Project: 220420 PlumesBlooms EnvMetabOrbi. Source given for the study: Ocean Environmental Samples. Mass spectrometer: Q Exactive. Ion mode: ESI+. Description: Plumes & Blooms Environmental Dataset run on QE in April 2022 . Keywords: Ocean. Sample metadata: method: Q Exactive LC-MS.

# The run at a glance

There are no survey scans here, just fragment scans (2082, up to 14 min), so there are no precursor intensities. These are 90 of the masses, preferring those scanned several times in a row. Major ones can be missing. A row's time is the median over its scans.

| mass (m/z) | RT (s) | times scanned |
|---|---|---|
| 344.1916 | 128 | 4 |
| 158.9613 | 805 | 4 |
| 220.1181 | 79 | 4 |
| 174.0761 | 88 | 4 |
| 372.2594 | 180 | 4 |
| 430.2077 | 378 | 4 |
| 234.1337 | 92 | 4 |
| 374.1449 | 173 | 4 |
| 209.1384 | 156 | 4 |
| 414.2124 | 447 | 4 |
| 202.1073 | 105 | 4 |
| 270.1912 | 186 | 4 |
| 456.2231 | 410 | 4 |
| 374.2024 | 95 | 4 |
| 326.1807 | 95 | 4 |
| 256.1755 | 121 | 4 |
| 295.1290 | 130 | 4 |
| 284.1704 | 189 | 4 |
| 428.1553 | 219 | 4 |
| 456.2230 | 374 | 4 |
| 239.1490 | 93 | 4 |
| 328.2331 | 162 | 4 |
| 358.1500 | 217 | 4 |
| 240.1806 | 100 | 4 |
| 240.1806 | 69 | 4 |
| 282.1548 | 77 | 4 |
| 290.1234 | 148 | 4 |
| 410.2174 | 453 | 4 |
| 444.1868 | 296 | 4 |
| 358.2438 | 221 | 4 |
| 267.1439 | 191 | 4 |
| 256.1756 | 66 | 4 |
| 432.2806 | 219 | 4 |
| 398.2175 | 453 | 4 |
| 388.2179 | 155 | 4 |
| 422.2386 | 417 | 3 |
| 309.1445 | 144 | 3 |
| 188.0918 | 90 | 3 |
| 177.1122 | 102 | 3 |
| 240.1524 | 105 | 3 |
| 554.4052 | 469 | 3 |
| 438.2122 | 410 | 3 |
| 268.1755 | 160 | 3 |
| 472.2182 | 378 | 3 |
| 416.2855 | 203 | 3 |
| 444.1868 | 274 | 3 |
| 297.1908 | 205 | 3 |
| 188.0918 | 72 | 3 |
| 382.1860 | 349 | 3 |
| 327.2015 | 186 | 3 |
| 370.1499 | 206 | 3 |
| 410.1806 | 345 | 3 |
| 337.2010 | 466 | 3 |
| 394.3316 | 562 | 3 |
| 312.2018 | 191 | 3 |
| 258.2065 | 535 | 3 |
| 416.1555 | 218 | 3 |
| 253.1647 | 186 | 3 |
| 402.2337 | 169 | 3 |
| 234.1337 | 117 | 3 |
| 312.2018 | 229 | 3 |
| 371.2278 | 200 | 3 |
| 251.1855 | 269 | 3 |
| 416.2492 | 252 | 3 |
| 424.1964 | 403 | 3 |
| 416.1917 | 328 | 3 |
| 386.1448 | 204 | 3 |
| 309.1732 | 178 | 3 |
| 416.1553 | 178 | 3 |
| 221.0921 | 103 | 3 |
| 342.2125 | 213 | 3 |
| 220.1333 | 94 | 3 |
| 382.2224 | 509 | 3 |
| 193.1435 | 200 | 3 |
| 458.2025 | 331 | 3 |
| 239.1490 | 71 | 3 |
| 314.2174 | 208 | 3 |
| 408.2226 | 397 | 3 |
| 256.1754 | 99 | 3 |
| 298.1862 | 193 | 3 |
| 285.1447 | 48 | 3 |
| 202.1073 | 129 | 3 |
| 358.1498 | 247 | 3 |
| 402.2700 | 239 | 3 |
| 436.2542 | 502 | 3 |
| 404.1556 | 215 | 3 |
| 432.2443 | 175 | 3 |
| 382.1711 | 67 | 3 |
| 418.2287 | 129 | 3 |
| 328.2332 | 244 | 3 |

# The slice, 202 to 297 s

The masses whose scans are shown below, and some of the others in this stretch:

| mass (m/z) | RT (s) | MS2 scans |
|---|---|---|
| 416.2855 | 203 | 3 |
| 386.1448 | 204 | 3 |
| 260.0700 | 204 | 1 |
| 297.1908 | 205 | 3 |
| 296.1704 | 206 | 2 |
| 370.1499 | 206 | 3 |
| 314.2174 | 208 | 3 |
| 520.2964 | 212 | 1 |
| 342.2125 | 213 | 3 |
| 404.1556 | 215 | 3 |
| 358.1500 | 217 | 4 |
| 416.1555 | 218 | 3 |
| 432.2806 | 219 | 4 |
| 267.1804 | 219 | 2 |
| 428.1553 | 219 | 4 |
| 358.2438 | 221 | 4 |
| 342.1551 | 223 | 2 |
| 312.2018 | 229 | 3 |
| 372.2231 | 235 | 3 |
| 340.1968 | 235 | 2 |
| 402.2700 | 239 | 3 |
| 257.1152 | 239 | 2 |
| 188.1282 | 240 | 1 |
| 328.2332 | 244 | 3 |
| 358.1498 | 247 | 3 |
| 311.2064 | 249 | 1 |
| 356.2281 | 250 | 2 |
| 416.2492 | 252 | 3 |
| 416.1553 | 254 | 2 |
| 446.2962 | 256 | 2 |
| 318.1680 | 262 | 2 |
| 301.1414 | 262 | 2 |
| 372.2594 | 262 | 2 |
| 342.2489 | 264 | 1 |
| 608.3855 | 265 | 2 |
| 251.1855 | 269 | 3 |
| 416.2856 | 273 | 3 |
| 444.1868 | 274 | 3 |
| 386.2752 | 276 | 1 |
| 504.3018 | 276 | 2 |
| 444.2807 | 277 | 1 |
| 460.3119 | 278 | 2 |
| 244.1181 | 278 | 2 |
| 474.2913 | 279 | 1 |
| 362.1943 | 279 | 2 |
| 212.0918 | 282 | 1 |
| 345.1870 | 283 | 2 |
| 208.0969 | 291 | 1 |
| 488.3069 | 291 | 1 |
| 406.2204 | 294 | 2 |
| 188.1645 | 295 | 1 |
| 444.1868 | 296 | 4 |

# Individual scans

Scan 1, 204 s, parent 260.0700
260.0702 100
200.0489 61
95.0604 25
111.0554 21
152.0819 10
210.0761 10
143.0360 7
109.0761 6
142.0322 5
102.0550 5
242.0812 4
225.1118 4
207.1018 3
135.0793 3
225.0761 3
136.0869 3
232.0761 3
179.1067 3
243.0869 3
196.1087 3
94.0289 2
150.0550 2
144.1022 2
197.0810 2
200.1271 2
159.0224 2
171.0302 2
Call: Likely formula C9H13N3O4S ([M+H]+, ion C9H14N3O4S+).
Assigned peaks: 95.0604: C5H7N2+; 102.0550: C4H8NO2+; 109.0761: C6H9N2+; 111.0554: C5H7N2O+; 136.0869: C7H10N3+; 142.0322: C6H8NOS+; 143.0360: C9H5NO+•; 152.0819: C7H10N3O+; 196.1087: C9H14N3O2+; 200.0489: C7H10N3O2S+; 232.0761: C8H14N3O3S+; 260.0702: C9H14N3O4S+ (precursor)

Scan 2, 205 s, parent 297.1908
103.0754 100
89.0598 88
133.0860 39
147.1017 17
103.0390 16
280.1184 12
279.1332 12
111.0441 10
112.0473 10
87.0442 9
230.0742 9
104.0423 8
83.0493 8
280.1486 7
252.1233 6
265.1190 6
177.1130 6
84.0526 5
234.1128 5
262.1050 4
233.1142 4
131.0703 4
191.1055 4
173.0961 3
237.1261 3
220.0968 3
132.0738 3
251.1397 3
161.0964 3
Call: Likely formula C13H28O7 ([M+H]+, ion C13H29O7+).
Candidates for C13H28O7 [M+H]+, with the chance of each: hexaethylene glycol monomethyl ether, COCCOCCOCCOCCOCCOCCO: 0.46; other: 0.54
Assigned peaks: 83.0493: C5H7O+; 87.0442: C4H7O2+; 89.0598: C4H9O2+; 103.0390: C4H7O3+; 103.0754: C5H11O2+; 111.0441: C6H7O2+; 133.0860: C6H13O3+; 147.1017: C7H15O3+; 177.1130: C8H17O4+

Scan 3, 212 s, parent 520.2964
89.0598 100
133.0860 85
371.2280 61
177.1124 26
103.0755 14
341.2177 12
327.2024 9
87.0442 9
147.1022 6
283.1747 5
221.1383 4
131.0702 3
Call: Likely formula C21H42O13 ([M+NH4]+, ion C21H46NO13+).
Candidates for C21H42O13 [M+NH4]+, with the chance of each: OCCOCCOCCOCCOCCOCCOCCOCCOC1OCC(O)C(O)C1O (in silico): 0.10; OCCOCCOCCOCCOCCOCCOCCOCCOC1OC(CO)C(O)C1O (in silico): 0.05; other: 0.85
Assigned peaks: 87.0442: C4H7O2+; 89.0598: C4H9O2+; 103.0755: C5H11O2+; 133.0860: C6H13O3+; 147.1022: C7H15O3+; 177.1124: C8H17O4+; 221.1383: C10H21O5+; 283.1747: C12H27O7+; 327.2024: C14H31O8+; 341.2177: C15H33O8+; 371.2280: C16H35O9+

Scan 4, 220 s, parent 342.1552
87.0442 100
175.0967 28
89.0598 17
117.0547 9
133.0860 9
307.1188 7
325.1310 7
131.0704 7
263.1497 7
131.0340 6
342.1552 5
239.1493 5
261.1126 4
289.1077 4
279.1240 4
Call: The ion is C16H24NO7+.
Assigned peaks: 87.0442: C4H7O2+; 89.0598: C4H9O2+; 117.0547: C5H9O3+; 131.0340: C5H7O4+; 131.0704: C6H11O3+; 133.0860: C6H13O3+; 175.0967: C8H15O4+; 307.1188: C16H19O6+; 342.1552: C16H24NO7+ (precursor)

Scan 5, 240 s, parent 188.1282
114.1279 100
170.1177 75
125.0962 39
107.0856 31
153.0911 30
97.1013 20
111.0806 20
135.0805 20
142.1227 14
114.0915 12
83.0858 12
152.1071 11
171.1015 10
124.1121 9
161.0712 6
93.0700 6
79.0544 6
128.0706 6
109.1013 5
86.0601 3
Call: Likely formula C9H17NO3 ([M+H]+, ion C9H18NO3+).
Candidates for C9H17NO3 [M+H]+, with the chance of each: 9-amino-9-oxononanoic acid, NC(=O)CCCCCCCC(=O)O: 0.52; 8-amino-7-oxononanoic acid, CC(N)C(=O)CCCCCC(=O)O: 0.07; 8-amino-2-methyl-8-oxooctanoic acid, CC(CCCCCC(N)=O)C(=O)O: 0.05; other: 0.36
Assigned peaks: 79.0544: C6H7+; 83.0858: C6H11+; 93.0700: C7H9+; 97.1013: C7H13+; 107.0856: C8H11+; 109.1013: C8H13+; 111.0806: C7H11O+; 114.0915: C6H12NO+; 114.1279: C7H16N+; 124.1121: C8H14N+; 125.0962: C8H13O+; 128.0706: C6H10NO2+; 135.0805: C9H11O+; 142.1227: C8H16NO+; 152.1071: C9H14NO+; 153.0911: C9H13O2+; 170.1177: C9H16NO2+; 171.1015: C9H15O3+

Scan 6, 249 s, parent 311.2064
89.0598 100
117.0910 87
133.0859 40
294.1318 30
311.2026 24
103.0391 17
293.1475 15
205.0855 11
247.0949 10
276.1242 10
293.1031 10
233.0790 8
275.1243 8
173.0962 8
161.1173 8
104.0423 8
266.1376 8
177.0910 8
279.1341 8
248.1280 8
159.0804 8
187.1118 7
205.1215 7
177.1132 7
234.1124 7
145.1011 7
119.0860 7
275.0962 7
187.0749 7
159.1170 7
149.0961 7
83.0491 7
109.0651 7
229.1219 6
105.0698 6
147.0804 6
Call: Likely formula C14H30O7 ([M+H]+, ion C14H31O7+). Likely class: Organooxygen compounds.
Candidates for C14H30O7 [M+H]+, with the chance of each: CCOCCOCCOCCOCCOCCOCCO: 0.23; other: 0.77
Assigned peaks: 83.0491: C5H7O+; 89.0598: C4H9O2+; 103.0391: C4H7O3+; 105.0698: C8H9+; 109.0651: C7H9O+; 117.0910: C6H13O2+; 119.0860: C9H11+; 133.0859: C6H13O3+; 145.1011: C11H13+; 147.0804: C10H11O+; 149.0961: C10H13O+; 159.0804: C11H11O+; 159.1170: C12H15+; 161.1173: C8H17O3+; 177.1132: C8H17O4+

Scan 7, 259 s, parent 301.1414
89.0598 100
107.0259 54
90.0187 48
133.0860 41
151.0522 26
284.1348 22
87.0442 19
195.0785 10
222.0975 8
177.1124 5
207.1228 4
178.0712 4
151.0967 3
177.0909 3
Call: Likely formula C12H25ClO6 ([M+H]+, ion C12H26ClO6+). Likely class: Organooxygen compounds.
Candidates for C12H25ClO6 [M+H]+, with the chance of each: OCCOCCOCCOCCOCCOCCCl: 0.48; other: 0.52
Assigned peaks: 87.0442: C4H7O2+; 89.0598: C4H9O2+; 107.0259: C4H8ClO+; 133.0860: C6H13O3+; 151.0522: C6H12ClO2+; 177.1124: C8H17O4+; 195.0785: C8H16ClO3+; 207.1228: C9H19O5+

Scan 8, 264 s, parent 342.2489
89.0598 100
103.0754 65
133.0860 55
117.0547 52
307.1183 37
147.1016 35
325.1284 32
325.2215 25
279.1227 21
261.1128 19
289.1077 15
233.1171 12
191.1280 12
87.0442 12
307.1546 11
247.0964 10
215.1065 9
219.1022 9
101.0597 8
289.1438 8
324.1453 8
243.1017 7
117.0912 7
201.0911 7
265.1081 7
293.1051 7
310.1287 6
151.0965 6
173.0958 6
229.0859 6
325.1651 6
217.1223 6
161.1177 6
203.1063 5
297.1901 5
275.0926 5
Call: Likely formula C15H32O7 ([M+NH4]+, ion C15H36NO7+). Likely class: Organooxygen compounds.
Assigned peaks: 87.0442: C4H7O2+; 89.0598: C4H9O2+; 101.0597: C5H9O2+; 103.0754: C5H11O2+; 117.0547: C5H9O3+; 117.0912: C6H13O2+; 133.0860: C6H13O3+; 147.1016: C7H15O3+; 151.0965: C6H15O4+; 161.1177: C8H17O3+; 173.0958: C12H13O+; 297.1901: C13H29O7+; 325.2215: C15H33O7+

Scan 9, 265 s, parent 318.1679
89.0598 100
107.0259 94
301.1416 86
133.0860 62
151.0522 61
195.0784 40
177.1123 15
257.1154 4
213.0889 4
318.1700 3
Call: Comes out with scan 7, and together they fit one molecule, C12H25ClO6, as [M+H]+ there and [M+NH4]+ here. [M+NH4]+ of C12H25ClO6; best candidate, uncertain: OCCOCCOCCOCCOCCOCCCl.
Candidates for C12H25ClO6 [M+NH4]+, with the chance of each: OCCOCCOCCOCCOCCOCCCl: 0.55; other: 0.45
Assigned peaks: 89.0598: C4H9O2+; 107.0259: C4H8ClO+; 133.0860: C6H13O3+; 151.0522: C6H12ClO2+; 301.1416: C12H26ClO6+; 318.1700: C12H29ClNO6+ (precursor)

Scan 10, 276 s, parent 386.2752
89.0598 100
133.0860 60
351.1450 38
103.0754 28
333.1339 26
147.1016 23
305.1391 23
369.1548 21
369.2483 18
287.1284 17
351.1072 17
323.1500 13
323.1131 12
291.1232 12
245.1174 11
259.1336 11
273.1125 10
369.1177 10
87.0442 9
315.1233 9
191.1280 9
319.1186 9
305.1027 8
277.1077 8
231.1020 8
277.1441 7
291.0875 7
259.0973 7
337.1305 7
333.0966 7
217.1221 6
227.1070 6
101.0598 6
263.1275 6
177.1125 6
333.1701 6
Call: Likely formula C17H36O8 ([M+NH4]+, ion C17H40NO8+). Likely class: Organooxygen compounds.
Assigned peaks: 87.0442: C4H7O2+; 89.0598: C4H9O2+; 101.0598: C5H9O2+; 103.0754: C5H11O2+; 133.0860: C6H13O3+; 147.1016: C7H15O3+; 177.1125: C8H17O4+; 191.1280: C9H19O4+; 369.2483: C17H37O8+

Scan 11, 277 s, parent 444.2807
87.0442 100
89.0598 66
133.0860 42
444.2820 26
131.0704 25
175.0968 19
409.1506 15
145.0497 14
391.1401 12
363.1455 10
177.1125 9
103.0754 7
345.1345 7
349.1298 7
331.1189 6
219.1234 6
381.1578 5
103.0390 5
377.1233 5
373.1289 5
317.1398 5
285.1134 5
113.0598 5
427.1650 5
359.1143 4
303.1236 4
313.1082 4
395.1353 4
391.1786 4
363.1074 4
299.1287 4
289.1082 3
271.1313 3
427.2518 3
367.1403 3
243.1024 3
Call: Likely formula C19H38O10 ([M+NH4]+, ion C19H42NO10+).
Assigned peaks: 87.0442: C4H7O2+; 89.0598: C4H9O2+; 103.0390: C4H7O3+; 103.0754: C5H11O2+; 113.0598: C6H9O2+; 131.0704: C6H11O3+; 133.0860: C6H13O3+; 145.0497: C6H9O4+; 175.0968: C8H15O4+; 177.1125: C8H17O4+; 219.1234: C10H19O5+; 444.2820: C19H42NO10+ (precursor)

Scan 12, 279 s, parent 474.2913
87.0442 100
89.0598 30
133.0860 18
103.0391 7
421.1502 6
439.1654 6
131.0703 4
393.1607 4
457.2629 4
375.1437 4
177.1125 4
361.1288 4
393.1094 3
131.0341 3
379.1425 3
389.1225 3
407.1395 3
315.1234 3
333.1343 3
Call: Likely formula C20H40O11 ([M+NH4]+, ion C20H44NO11+). Likely class: Organooxygen compounds.
Candidates for C20H40O11 [M+NH4]+, with the chance of each: CC(=O)OCCOCCOCCOCCOCCOCCOCCOCCOCCO (in silico): 0.23; other: 0.77
Assigned peaks: 87.0442: C4H7O2+; 89.0598: C4H9O2+; 103.0391: C4H7O3+; 131.0703: C6H11O3+; 133.0860: C6H13O3+

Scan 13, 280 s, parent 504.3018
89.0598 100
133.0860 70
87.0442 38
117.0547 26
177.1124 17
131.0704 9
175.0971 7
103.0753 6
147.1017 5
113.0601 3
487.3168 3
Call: Likely formula C21H42O12 ([M+NH4]+, ion C21H46NO12+). Likely class: Carboxylic acids and derivatives.
Candidates for C21H42O12 [M+NH4]+, with the chance of each: O=C(O)CCOCCOCCOCCOCCOCCOCCOCCOCCOCCO: 0.14; COC(=O)COCCOCCOCCOCCOCCOCCOCCOCCOCCO: 0.07; other: 0.79
Assigned peaks: 87.0442: C4H7O2+; 89.0598: C4H9O2+; 103.0753: C5H11O2+; 117.0547: C5H9O3+; 131.0704: C6H11O3+; 133.0860: C6H13O3+; 147.1017: C7H15O3+; 175.0971: C8H15O4+; 177.1124: C8H17O4+

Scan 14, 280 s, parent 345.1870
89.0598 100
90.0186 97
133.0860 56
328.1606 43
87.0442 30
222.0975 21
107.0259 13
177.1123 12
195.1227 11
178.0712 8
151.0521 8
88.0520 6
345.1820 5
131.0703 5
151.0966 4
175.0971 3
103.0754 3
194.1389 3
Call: Likely formula C12H25NO9 ([M+NH4]+, ion C12H29N2O9+).
Candidates for C12H25NO9 [M+NH4]+, with the chance of each: O=[N+]([O-])OCCOCCOCCOCCOCCOCCO (in silico): 0.12; other: 0.88
Assigned peaks: 87.0442: C4H7O2+; 89.0598: C4H9O2+; 90.0186: C2H4NO3+; 131.0703: C6H11O3+; 133.0860: C6H13O3+; 177.1123: C8H17O4+; 178.0712: C6H12NO5+; 195.1227: C8H19O5+; 328.1606: C12H26NO9+

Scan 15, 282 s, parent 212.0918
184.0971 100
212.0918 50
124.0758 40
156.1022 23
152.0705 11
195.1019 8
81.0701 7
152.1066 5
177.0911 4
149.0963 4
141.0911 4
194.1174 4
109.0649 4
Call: The ion is C10H14NO4+.
Assigned peaks: 81.0701: C6H9+; 124.0758: C7H10NO+; 152.0705: C8H10NO2+; 156.1022: C8H14NO2+; 184.0971: C9H14NO3+; 212.0918: C10H14NO4+ (precursor)

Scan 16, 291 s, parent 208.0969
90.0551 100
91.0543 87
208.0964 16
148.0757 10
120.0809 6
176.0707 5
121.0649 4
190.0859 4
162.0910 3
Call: Likely formula C11H13NO3 ([M+H]+, ion C11H14NO3+).
Candidates for C11H13NO3 [M+H]+, with the chance of each: phenylacetylalanine, CC(NC(=O)Cc1ccccc1)C(=O)O: 0.20; other: 0.80
Assigned peaks: 90.0551: C3H8NO2+; 91.0543: C7H7+; 120.0809: C8H10N+; 121.0649: C8H9O+; 148.0757: C9H10NO+; 176.0707: C10H10NO2+; 208.0964: C11H14NO3+ (precursor)

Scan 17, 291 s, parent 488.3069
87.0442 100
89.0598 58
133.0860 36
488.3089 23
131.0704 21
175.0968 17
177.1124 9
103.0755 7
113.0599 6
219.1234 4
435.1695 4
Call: Likely formula C21H42O11 ([M+NH4]+, ion C21H46NO11+).
Candidates, with the chance of each: OCCOCCOCCOCCOCCOCCOCCOCCOCCOCC1CO1 as [M+NH4]+: 0.11; COCCOCCOCCOCCOCCOCCOCCOCCOCCC(=O)OC as [M+NH4]+: 0.09; NCOCCOCCOCCOCCOCCOCCOCCOCCOCCOCCO as [M+H]+: 0.05; other: 0.75
Assigned peaks: 87.0442: C4H7O2+; 89.0598: C4H9O2+; 103.0755: C5H11O2+; 113.0599: C6H9O2+; 131.0704: C6H11O3+; 133.0860: C6H13O3+; 175.0968: C8H15O4+; 177.1124: C8H17O4+; 219.1234: C10H19O5+; 488.3089: C21H46NO11+ (precursor)

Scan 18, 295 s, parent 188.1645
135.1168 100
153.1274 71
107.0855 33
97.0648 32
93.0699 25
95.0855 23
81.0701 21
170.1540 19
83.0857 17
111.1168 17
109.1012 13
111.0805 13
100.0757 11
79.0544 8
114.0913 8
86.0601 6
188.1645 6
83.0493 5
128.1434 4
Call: The ion is C10H22NO2+.
Assigned peaks: 79.0544: C6H7+; 81.0701: C6H9+; 83.0493: C5H7O+; 83.0857: C6H11+; 86.0601: C4H8NO+; 93.0699: C7H9+; 95.0855: C7H11+; 97.0648: C6H9O+; 100.0757: C5H10NO+; 107.0855: C8H11+; 109.1012: C8H13+; 111.0805: C7H11O+; 111.1168: C8H15+; 114.0913: C6H12NO+; 135.1168: C10H15+; 153.1274: C10H17O+; 170.1540: C10H20NO+; 188.1645: C10H22NO2+ (precursor)

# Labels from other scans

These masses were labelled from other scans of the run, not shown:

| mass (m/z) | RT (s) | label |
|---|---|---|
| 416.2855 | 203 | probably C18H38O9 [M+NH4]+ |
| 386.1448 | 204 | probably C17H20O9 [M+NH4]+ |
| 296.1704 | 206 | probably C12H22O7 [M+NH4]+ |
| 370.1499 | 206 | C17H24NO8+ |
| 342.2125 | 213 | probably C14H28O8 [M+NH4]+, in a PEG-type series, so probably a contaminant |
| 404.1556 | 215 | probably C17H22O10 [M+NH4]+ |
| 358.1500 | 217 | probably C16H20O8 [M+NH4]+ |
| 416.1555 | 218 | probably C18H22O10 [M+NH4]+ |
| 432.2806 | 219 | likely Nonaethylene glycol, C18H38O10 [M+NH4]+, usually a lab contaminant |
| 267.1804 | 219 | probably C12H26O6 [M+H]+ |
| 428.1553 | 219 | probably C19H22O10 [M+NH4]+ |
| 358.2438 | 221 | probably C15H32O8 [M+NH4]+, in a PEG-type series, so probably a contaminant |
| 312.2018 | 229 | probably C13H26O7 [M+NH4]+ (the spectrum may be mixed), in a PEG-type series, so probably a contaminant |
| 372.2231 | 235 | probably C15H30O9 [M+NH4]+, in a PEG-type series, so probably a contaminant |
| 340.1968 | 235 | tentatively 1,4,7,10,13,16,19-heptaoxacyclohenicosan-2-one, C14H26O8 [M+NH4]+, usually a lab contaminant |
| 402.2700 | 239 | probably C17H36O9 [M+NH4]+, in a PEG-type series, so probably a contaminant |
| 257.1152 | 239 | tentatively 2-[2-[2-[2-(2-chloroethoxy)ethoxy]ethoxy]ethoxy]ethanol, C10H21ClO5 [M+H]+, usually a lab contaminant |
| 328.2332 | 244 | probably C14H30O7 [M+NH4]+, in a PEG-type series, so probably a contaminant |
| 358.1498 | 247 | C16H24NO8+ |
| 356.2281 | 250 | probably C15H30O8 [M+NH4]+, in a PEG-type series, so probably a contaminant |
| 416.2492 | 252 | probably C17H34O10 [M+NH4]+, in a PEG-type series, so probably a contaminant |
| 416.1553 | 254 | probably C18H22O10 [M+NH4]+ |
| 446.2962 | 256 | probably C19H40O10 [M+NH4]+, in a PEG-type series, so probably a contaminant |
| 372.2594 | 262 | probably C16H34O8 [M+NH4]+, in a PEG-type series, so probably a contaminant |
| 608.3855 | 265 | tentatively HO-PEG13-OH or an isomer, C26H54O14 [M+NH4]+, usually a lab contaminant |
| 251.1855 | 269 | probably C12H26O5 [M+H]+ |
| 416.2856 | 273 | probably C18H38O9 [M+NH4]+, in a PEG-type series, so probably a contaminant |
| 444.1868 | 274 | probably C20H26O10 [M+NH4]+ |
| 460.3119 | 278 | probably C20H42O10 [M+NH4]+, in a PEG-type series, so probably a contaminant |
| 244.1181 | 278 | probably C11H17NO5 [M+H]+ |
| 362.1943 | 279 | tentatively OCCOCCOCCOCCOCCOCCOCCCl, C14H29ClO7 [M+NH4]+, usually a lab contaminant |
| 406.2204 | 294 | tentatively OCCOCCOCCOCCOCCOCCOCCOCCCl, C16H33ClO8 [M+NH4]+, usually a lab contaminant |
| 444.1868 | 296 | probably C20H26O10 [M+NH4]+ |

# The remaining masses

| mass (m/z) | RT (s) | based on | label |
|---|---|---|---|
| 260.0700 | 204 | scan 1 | probably C9H13N3O4S [M+H]+ |
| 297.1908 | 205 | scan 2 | probably C13H28O7 [M+H]+ |
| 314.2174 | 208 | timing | probably [M+NH4]+ of the molecule that gives 297.1908 (C13H28O7) |
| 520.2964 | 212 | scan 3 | probably C21H42O13 [M+NH4]+, in a PEG-type series, so probably a contaminant |
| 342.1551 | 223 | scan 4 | C16H24NO7+ |
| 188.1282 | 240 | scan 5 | probably C9H17NO3 [M+H]+ |
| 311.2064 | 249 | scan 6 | probably C14H30O7 [M+H]+ |
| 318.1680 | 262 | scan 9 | tentatively OCCOCCOCCOCCOCCOCCCl, C12H25ClO6 [M+NH4]+, usually a lab contaminant |
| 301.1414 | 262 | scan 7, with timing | probably [M+H]+ of the molecule that gives 318.1680 (tentatively OCCOCCOCCOCCOCCOCCCl), usually a lab contaminant |
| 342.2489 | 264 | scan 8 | probably C15H32O7 [M+NH4]+ |
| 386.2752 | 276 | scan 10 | probably C17H36O8 [M+NH4]+ |
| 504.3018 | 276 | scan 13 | probably C21H42O12 [M+NH4]+, in a PEG-type series, so probably a contaminant |
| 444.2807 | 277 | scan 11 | probably C19H38O10 [M+NH4]+, in a PEG-type series, so probably a contaminant |
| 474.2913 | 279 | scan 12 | probably C20H40O11 [M+NH4]+, in a PEG-type series, so probably a contaminant |
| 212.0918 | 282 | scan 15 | C10H14NO4+ |
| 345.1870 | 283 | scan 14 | probably C12H25NO9 [M+NH4]+ |
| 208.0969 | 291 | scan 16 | probably C11H13NO3 [M+H]+ |
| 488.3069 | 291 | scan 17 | probably C21H42O11 [M+NH4]+, in a PEG-type series, so probably a contaminant |
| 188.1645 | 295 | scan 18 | C10H22NO2+ |

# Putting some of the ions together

- At 205 s, 2 masses probably come from one molecule, C13H28O7: 297.1908 [M+H]+ and 314.2174 [M+NH4]+.
- At 262 s, 2 masses probably come from one molecule, tentatively OCCOCCOCCOCCOCCOCCCl (C12H25ClO6), usually a lab contaminant: 318.1680 [M+NH4]+ and 301.1414 [M+H]+.